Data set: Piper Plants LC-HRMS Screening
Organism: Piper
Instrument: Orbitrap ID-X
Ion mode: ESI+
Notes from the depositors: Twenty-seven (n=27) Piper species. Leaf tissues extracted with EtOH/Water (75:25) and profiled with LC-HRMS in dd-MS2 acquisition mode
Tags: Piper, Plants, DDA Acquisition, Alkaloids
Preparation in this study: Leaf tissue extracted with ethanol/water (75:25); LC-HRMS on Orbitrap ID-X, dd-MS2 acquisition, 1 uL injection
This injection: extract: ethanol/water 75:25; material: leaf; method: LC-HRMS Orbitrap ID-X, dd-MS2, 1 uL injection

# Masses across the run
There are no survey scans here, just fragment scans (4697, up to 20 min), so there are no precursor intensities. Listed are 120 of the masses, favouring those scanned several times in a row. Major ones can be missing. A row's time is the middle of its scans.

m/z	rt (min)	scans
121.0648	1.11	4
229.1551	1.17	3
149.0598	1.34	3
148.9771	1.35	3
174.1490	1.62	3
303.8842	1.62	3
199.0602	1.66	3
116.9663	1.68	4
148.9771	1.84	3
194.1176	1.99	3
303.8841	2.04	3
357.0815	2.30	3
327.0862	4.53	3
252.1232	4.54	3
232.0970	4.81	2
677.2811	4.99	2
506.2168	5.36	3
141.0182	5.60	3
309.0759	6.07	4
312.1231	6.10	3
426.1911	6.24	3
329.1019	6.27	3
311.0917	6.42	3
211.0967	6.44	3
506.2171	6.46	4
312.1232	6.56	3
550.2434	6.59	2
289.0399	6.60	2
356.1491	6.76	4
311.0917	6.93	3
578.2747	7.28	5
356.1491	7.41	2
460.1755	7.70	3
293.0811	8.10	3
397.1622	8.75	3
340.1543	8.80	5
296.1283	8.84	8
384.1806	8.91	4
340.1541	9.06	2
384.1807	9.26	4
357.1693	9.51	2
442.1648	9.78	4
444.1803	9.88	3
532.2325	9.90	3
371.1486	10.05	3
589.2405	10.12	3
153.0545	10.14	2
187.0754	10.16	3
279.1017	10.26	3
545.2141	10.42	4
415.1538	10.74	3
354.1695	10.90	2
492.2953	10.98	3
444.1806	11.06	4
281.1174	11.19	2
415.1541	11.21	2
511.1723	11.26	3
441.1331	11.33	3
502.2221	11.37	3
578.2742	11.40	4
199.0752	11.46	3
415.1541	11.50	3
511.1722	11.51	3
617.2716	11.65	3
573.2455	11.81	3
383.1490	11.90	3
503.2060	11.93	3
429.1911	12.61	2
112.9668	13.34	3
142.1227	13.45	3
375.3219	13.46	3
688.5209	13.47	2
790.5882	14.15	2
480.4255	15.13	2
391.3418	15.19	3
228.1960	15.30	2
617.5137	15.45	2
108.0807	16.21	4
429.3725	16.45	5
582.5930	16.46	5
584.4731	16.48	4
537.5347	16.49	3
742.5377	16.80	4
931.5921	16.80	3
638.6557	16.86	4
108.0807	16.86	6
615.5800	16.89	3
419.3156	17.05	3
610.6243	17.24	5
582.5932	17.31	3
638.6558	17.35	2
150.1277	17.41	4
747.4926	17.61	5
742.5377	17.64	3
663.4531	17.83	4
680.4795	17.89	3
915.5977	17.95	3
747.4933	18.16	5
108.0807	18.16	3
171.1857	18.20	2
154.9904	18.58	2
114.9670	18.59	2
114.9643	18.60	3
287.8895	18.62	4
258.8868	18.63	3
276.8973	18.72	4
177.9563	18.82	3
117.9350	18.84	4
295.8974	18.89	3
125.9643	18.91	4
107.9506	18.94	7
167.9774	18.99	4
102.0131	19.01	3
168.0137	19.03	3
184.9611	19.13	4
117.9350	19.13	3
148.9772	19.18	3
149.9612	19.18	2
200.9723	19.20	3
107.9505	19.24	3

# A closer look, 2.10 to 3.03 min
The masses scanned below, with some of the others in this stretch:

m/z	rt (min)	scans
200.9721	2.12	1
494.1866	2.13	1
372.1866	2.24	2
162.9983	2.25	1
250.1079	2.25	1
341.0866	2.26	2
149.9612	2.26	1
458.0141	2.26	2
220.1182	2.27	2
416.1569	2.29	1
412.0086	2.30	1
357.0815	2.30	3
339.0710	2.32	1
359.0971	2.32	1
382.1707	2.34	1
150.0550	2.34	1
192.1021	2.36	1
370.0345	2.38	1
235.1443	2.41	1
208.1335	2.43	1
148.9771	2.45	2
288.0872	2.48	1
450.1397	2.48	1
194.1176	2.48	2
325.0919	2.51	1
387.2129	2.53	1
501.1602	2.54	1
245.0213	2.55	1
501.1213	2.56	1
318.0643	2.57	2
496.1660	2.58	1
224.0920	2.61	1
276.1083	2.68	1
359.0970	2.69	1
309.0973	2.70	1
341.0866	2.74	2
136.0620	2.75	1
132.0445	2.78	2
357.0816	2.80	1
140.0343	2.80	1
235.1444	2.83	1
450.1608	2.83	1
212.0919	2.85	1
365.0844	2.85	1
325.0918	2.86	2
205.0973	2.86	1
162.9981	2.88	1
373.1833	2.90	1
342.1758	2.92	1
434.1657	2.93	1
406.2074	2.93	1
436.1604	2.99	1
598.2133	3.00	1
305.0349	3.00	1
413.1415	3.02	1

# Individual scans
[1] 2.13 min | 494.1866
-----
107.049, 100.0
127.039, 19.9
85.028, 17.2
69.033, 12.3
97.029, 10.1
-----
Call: Peaks explained: 127.039 C6H7O3+, 107.049 C7H7O+, 85.028 C4H5O2+. C20H32NO13+; most likely C20H28O13 as [M+NH4]+. No structure assigned. Likely class: Organooxygen compounds.

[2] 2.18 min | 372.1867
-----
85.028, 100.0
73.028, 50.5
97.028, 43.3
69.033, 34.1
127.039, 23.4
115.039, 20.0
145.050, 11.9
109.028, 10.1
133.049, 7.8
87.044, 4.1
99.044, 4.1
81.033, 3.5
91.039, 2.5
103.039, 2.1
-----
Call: Assigned ions: 127.039 C6H7O3+, 115.039 C5H7O3+, 97.028 C5H5O2+, 85.028 C4H5O2+, 73.028 C3H5O2+, 69.033 C4H5O+. C14H30NO10+; most likely C14H26O10 as [M+NH4]+. No structure assigned. Likely class: Organooxygen compounds.
Structure candidates for C14H26O10 [M+NH4]+, most likely first:
  CCCOC1OC(COC2OCC(O)C(O)C2O)C(O)C(O)C1O, p=25%
  CC(C)OC1OC(COC2OCC(O)C(O)C2O)C(O)C(O)C1O, p=4%
  not listed, p=71%

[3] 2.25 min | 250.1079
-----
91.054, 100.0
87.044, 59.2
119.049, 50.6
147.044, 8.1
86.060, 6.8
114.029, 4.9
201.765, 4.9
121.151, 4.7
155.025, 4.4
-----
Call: Fragments with one fitting formula: 91.054 C7H7+, 87.044 C4H7O2+, 86.060 C4H8NO+. Tentative formulas, best first: C13H16NO4+ 0.64. Top candidate: [M+H]+ of C13H15NO4. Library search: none.

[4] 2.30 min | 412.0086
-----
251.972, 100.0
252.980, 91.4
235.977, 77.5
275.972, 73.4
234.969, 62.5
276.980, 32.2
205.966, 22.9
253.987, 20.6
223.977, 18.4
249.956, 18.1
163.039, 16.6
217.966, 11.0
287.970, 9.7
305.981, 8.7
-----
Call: Likely inorganic or metal-containing ion.

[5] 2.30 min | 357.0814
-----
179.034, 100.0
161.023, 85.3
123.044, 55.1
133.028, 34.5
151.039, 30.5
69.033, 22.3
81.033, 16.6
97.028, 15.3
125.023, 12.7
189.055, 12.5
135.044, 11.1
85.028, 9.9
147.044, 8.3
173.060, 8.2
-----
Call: Assigned ions: 179.034 C9H7O4+, 161.023 C9H5O3+, 123.044 C7H7O2+. C15H17O10+; most likely C15H16O10 as [M+H]+. No structure assigned. Likely class: Coumarins and derivatives.

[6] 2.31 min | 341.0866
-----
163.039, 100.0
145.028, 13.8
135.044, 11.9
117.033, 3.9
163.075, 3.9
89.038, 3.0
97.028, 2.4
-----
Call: The ion is C15H17O9+.

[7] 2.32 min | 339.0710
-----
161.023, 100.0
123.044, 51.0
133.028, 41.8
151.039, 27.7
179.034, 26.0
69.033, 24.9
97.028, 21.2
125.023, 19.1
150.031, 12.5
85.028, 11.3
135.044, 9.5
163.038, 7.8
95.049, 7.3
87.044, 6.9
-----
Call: C15H15O9+; most likely C15H14O9 as [M+H]+. No structure assigned. Likely class: Coumarins and derivatives.

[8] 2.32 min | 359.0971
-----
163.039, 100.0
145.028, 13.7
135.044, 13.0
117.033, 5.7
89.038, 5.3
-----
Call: Assigned ions: 163.039 C9H7O3+, 145.028 C9H5O2+, 135.044 C8H7O2+. The ion is C15H19O10+.

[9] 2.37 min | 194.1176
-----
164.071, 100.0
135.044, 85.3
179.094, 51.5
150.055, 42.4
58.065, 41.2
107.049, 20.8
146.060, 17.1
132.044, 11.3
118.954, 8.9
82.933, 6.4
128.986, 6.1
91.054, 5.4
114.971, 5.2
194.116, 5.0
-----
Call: The ion is C11H16NO2+.

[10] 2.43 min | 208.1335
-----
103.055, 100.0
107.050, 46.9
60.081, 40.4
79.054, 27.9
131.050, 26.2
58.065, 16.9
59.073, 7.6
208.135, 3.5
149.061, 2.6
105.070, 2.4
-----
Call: The ion is C12H18NO2+.

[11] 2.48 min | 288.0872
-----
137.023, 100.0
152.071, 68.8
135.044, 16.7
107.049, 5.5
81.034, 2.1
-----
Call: C15H14NO5+; most likely C15H13NO5 as [M+H]+. No structure assigned.
Structure candidates for C15H13NO5 [M+H]+, most likely first:
  2-[(2,4-dihydroxybenzoyl)amino]-2-phenylacetic acid, O=C(NC(C(=O)O)c1ccccc1)c1ccc(O)cc1O, p=15%
  2-[(2,6-dihydroxybenzoyl)amino]-2-phenylacetic acid, O=C(NC(C(=O)O)c1ccccc1)c1c(O)cccc1O, p=6%
  not listed, p=79%

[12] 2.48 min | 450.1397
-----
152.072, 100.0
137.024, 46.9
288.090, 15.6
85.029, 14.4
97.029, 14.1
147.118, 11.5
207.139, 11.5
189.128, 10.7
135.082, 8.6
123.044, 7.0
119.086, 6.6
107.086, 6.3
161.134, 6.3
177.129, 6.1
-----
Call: No confident formula. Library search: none.

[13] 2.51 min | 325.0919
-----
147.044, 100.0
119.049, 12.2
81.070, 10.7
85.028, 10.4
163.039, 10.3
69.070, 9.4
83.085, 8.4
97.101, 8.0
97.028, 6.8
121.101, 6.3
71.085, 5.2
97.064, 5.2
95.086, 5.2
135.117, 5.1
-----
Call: The ion is C15H17O8+. Likely class: Cinnamic acids and derivatives.

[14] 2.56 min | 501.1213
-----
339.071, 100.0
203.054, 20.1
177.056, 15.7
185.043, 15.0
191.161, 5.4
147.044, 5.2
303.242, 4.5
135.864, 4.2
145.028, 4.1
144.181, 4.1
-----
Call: Fragments: 339.071 C15H15O9+, 203.054 C8H11O6+, 185.043 C8H9O5+. Ion formula probably C19H26NaO14+.

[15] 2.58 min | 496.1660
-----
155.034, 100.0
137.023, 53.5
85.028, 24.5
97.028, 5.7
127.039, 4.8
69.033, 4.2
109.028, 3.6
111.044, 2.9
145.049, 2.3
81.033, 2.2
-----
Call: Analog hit: Fructofuranosyl 6-O-(4-hydroxybenzoyl)-alpha-D-glucopyranoside | O=C(OCC1OC(OC2(CO)OC(CO)C(O)C2O)C(O)C(O)C1O)c1ccc(O)cc1 | [M+NH4]+ | delta +15.9949 | +O. So [M+NH4]+ of C19H26O14. The scaffold is a hypothesis.

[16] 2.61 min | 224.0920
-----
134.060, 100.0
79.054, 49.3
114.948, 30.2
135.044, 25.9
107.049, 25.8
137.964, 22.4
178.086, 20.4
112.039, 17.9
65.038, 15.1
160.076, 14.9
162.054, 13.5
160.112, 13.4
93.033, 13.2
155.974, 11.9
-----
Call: Peaks explained: 134.060 C8H8NO+, 79.054 C6H7+. The ion is C11H14NO4+.

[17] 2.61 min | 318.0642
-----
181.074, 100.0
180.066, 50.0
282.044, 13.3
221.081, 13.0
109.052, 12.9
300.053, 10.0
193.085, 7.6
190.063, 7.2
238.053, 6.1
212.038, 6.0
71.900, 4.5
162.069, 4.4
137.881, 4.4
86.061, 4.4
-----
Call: Likely calcium adduct ion: CaC14H16NO5+.

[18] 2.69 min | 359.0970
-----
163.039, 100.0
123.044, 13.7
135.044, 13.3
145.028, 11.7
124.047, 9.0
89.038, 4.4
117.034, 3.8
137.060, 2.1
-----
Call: C15H19O10+; most likely C15H18O10 as [M+H]+. No structure assigned.
Structure candidates for C15H18O10 [M+H]+, most likely first:
  O=C(C=Cc1ccc(O)c(O)c1)OC(C(=O)O)C(O)C(O)C(O)CO (in silico), p=11%
  O=C(C=Cc1ccc(O)c(O)c1)OC(=O)C(O)C(O)C(O)C(O)CO, p=9%
  O=C(C=Cc1ccc(O)c(O)c1)OCC(O)C(O)C(O)C(O)C(=O)O (in silico), p=6%
  O=C(C=Cc1ccc(O)c(O)c1)OOCC1OC(O)C(O)C(O)C1O, p=3%
  not listed, p=71%

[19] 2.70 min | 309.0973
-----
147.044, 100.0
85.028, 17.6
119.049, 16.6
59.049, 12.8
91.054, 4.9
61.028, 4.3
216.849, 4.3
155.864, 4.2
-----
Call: The ion is C15H17O7+. Likely class: Cinnamic acids and derivatives.

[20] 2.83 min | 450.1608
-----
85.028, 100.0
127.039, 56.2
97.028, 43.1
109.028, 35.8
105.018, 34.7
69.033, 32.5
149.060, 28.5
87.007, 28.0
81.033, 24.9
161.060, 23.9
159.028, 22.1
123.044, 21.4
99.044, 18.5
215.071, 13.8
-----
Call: C18H28NO12+; most likely C18H24O12 as [M+NH4]+. No structure assigned.

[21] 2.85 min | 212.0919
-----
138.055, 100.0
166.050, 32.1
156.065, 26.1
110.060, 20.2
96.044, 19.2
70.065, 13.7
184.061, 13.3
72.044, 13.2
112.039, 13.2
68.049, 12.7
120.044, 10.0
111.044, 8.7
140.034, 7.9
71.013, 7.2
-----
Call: Assigned product ions: 166.050 C8H8NO3+, 156.065 C7H10NO3+, 138.055 C7H8NO2+. C10H14NO4+; most likely C10H13NO4 as [M+H]+. No structure assigned.

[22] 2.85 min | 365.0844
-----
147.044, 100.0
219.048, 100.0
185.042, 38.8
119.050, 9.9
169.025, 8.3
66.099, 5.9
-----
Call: C15H18NaO9+; most likely C15H18O9 as [M+Na]+. No structure assigned.
Structure candidates for C15H18O9 [M+Na]+, most likely first:
  O=C(C=Cc1ccc(O)cc1)OC(=O)C(O)C(O)C(O)C(O)CO, p=9%
  O=C(C=Cc1ccc(O)cc1)OC(C(=O)O)C(O)C(O)C(O)CO (in silico), p=7%
  O=C(C=Cc1ccc(O)cc1)OOCC1OC(O)C(O)C(O)C1O (in silico), p=3%
  not listed, p=81%

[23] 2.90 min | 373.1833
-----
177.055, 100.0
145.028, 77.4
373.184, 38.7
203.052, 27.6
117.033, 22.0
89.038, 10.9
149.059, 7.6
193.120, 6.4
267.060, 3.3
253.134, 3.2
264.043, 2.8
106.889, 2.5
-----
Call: Tentative formulas, best first: C16H30NaO8+ 0.60; C22H29O3S+ 0.35. Top candidate: [M+Na]+ of C16H30O8. Assuming C16H30NaO8+: assigned ions: 177.055 C10H9O3+, 145.028 C9H5O2+. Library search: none.

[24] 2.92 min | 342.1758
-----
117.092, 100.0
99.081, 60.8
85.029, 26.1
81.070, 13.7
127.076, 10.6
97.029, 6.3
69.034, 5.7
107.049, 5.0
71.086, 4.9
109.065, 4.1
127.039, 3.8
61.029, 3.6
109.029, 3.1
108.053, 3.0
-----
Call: C13H28NO9+; most likely C13H24O9 as [M+NH4]+. No structure assigned. Likely class: Fatty Acyls.

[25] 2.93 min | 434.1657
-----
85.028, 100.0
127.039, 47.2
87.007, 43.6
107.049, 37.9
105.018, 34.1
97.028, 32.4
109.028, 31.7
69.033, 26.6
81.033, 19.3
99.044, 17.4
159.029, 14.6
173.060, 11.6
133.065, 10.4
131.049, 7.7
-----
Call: Assigned ions: 127.039 C6H7O3+, 107.049 C7H7O+, 87.007 C3H3O3+, 85.028 C4H5O2+. C18H28NO11+; most likely C18H24O11 as [M+NH4]+. No structure assigned.

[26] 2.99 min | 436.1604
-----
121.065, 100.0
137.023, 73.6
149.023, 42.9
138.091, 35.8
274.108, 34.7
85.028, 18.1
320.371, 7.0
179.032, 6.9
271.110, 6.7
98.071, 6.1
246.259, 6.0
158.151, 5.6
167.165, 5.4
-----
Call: Assigned product ions: 149.023 C8H5O3+, 138.091 C8H12NO+, 137.023 C7H5O3+, 121.065 C8H9O+. C21H26NO9+; most likely C21H25NO9 as [M+H]+. No structure assigned. Likely class: Organooxygen compounds.
Structure candidates for C21H25NO9 [M+H]+, most likely first:
  O=C(NCCc1ccc(O)cc1)c1cc(O)ccc1OC1OC(CO)C(O)C(O)C1O (in silico), p=10%
  not listed, p=90%

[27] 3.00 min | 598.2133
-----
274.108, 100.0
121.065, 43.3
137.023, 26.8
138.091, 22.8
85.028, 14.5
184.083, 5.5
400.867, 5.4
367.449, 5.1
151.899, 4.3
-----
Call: Losses from the precursor: C12H20O10 to 274.108. Assigned ions: 138.091 C8H12NO+, 137.023 C7H5O3+, 121.065 C8H9O+, 85.028 C4H5O2+. C27H36NO14+; most likely C27H35NO14 as [M+H]+. No structure assigned.

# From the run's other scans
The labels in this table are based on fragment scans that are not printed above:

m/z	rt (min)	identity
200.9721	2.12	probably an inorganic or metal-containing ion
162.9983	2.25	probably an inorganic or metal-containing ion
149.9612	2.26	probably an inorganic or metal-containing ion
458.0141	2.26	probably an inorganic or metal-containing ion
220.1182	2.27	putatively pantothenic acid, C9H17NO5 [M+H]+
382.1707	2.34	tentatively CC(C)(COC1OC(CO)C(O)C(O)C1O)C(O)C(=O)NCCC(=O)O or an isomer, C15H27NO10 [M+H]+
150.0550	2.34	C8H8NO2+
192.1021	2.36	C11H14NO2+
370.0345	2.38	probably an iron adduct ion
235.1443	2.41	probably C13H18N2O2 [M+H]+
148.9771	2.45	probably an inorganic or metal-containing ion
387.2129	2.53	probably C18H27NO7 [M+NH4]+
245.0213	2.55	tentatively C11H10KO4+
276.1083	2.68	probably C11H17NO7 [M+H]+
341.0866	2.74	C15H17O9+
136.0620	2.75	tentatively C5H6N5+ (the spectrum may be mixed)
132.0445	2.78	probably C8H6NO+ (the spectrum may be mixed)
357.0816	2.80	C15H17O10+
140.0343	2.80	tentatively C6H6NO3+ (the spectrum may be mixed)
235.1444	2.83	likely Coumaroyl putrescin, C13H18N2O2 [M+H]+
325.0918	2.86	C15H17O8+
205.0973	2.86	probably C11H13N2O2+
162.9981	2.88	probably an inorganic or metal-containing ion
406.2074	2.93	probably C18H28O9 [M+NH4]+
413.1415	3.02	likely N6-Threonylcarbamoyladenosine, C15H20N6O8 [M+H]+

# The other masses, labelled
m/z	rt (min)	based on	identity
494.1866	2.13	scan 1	probably C20H28O13 [M+NH4]+
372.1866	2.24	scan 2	probably C14H26O10 [M+NH4]+
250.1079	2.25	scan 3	unknown
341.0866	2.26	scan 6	C15H17O9+
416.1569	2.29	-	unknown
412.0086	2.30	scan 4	probably an inorganic or metal-containing ion
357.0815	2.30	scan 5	probably C15H16O10 [M+H]+
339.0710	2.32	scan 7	probably C15H14O9 [M+H]+
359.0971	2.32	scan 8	C15H19O10+
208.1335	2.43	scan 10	C12H18NO2+
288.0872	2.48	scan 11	probably C15H13NO5 [M+H]+
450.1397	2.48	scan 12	unknown
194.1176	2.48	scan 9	C11H16NO2+
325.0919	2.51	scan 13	C15H17O8+
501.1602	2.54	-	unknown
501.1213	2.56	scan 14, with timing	probably [M+Na]+ of the molecule that gives 496.1660 (C19H26O14)
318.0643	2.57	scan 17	probably a calcium adduct ion
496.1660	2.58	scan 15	probably C19H26O14 [M+NH4]+
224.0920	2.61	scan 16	C11H14NO4+
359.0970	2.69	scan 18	probably C15H18O10 [M+H]+
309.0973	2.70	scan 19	C15H17O7+
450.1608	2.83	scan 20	probably C18H24O12 [M+NH4]+
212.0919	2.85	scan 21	probably C10H13NO4 [M+H]+
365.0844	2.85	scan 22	probably C15H18O9 [M+Na]+
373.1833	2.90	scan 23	unknown
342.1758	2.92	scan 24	probably C13H24O9 [M+NH4]+
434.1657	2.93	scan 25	probably C18H24O11 [M+NH4]+
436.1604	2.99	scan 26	probably C21H25NO9 [M+H]+
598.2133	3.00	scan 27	probably C27H35NO14 [M+H]+
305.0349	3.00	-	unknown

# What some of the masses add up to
- At 2.58 min, 2 masses probably come from one molecule, C19H26O14: 496.1660 [M+NH4]+ and 501.1213 [M+Na]+.